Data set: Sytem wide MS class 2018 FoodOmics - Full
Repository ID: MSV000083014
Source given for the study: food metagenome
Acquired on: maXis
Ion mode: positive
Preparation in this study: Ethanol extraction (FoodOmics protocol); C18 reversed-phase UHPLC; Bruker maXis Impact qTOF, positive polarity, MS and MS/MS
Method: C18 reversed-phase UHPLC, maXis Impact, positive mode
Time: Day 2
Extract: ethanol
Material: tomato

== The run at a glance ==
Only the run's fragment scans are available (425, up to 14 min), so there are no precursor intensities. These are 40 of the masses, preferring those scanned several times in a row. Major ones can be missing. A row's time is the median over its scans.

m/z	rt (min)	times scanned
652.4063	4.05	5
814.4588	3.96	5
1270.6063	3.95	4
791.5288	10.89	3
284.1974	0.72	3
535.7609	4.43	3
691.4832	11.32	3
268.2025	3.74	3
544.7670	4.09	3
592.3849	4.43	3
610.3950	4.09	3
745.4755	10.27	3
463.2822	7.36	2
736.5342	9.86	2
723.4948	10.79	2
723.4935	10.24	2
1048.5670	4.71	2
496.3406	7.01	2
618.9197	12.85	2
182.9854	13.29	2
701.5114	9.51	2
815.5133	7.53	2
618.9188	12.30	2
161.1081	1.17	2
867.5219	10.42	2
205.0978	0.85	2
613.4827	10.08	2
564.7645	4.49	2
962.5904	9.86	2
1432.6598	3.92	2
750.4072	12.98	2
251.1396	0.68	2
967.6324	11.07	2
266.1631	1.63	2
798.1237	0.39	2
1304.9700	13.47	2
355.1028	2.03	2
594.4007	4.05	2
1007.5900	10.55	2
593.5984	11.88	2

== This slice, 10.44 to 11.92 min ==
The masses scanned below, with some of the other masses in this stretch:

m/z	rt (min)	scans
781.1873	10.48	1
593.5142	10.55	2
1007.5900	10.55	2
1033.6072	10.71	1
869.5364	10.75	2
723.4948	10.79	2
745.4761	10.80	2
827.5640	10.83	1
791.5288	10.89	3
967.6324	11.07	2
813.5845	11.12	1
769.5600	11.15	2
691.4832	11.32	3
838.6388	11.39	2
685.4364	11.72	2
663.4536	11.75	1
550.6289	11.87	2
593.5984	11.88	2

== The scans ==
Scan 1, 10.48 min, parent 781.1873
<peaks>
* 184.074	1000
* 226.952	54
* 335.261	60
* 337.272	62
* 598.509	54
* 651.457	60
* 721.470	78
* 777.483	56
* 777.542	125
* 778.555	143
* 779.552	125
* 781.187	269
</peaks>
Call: Reads as siloxane background ion. This scan alone may not settle the call. Estimated probability 0.93.

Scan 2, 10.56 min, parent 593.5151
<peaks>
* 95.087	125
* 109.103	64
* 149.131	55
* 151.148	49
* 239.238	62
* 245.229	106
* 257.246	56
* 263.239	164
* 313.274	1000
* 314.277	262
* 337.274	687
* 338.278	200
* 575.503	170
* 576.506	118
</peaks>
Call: Peaks explained: 337.274 C21H37O3+, 313.274 C19H37O3+. Tentative composition C37H69O5+.

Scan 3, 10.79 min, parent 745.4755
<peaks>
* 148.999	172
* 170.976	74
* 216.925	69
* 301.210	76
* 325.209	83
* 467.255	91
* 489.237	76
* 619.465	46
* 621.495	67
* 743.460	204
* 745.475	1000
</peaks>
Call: Tentative composition C41H71NaO8P+. This scan alone may not settle the call. Estimated probability 0.71.
Candidates for C41H71O8P [M+Na]+, with the chance of each:
  CCC=CCC=CCC=CCCCCCCCC(=O)OC(COC(=O)CCCCCCCC=CCC=CCCCCC)COP(=O)(O)OCC (26%)
  not listed (74%)

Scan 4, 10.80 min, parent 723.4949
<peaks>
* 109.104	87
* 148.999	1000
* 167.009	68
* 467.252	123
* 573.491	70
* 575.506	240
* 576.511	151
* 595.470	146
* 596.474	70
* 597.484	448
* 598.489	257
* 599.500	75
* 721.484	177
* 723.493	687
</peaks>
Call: [M+Na]+ of C39H73O8P; a weak lead is CCCCCC=CCC=CCCCCCCCC(=O)OCC(COP(=O)(O)OCC)OC(=O)CCCCCCCCCCCCCCC or something close to it. Estimated probability 0.53. Class: Glycerophospholipids.

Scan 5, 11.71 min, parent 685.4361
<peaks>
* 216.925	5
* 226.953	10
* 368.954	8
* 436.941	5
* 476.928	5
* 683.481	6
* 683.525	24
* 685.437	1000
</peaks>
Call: Composition C42H63NaO4P+; not identified further. This ion alone may not settle the call.

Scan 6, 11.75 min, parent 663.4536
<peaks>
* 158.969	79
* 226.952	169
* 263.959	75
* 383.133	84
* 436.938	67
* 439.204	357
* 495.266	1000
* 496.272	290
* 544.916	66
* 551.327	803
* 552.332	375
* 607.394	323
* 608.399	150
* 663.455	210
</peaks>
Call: [M+H]+ of C42H63O4P, probably Tris(2,4-di-tert-butylphenyl)phosphate, CC(C)(C)c1ccc(OP(=O)(Oc2ccc(C(C)(C)C)cc2C(C)(C)C)Oc2ccc(C(C)(C)C)cc2C(C)(C)C)c(C(C)(C)C)c1. Estimated probability 0.82. Class: Organic phosphoric acids and derivatives.
Candidates for C42H63O4P [M+H]+, with the chance of each:
  Tris(2,4-di-tert-butylphenyl)phosphate, CC(C)(C)c1ccc(OP(=O)(Oc2ccc(C(C)(C)C)cc2C(C)(C)C)Oc2ccc(C(C)(C)C)cc2C(C)(C)C)c(C(C)(C)C)c1 (82%)
  not listed (18%)

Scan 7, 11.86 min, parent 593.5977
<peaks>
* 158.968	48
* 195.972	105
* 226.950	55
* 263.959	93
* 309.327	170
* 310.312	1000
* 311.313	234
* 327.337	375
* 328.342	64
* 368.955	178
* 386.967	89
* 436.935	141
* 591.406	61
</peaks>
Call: Assigned ions: 327.337 C20H43N2O+, 310.312 C20H40NO+, 309.327 C20H41N2+. [M+H]+ of C38H76N2O2; probably CCCCCCCCCCCCCCCCCC(=O)NCCNC(=O)CCCCCCCCCCCCCCCCC or a near isomer. Estimated probability 0.74. Class: Fatty Acyls.

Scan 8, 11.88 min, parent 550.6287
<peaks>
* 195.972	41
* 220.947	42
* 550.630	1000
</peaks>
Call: Tentative composition C38H80N+. This scan alone may not settle the call.

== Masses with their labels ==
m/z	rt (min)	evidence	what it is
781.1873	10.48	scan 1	probably a siloxane background ion
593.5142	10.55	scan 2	tentatively C37H69O5+
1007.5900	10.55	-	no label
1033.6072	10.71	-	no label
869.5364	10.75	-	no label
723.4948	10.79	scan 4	tentatively CCCCCC=CCC=CCCCCCCCC(=O)OCC(COP(=O)(O)OCC)OC(=O)CCCCCCCCCCCCCCC or an isomer, C39H73O8P [M+Na]+
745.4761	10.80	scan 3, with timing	tentatively C41H71NaO8P+, though it may just be [M+2Na-H]+ of the molecule that gives 723.4948 (C39H73O8P)
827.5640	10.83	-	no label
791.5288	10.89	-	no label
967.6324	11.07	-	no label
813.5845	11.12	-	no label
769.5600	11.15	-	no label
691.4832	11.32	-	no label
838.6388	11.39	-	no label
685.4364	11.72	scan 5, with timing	probably [M+Na]+ of the molecule that gives 663.4536 (likely Tris(2,4-di-tert-butylphenyl)phosphate), usually a lab contaminant
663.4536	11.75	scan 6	likely Tris(2,4-di-tert-butylphenyl)phosphate, C42H63O4P [M+H]+, usually a lab contaminant
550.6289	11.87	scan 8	tentatively C38H80N+
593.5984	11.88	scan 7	likely CCCCCCCCCCCCCCCCCC(=O)NCCNC(=O)CCCCCCCCCCCCCCCCC or an isomer, C38H76N2O2 [M+H]+, usually a lab contaminant

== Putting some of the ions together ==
- At 11.75 min, 2 masses probably come from one molecule, likely Tris(2,4-di-tert-butylphenyl)phosphate (C42H63O4P), usually a lab contaminant: 663.4536 [M+H]+ and 685.4364 [M+Na]+.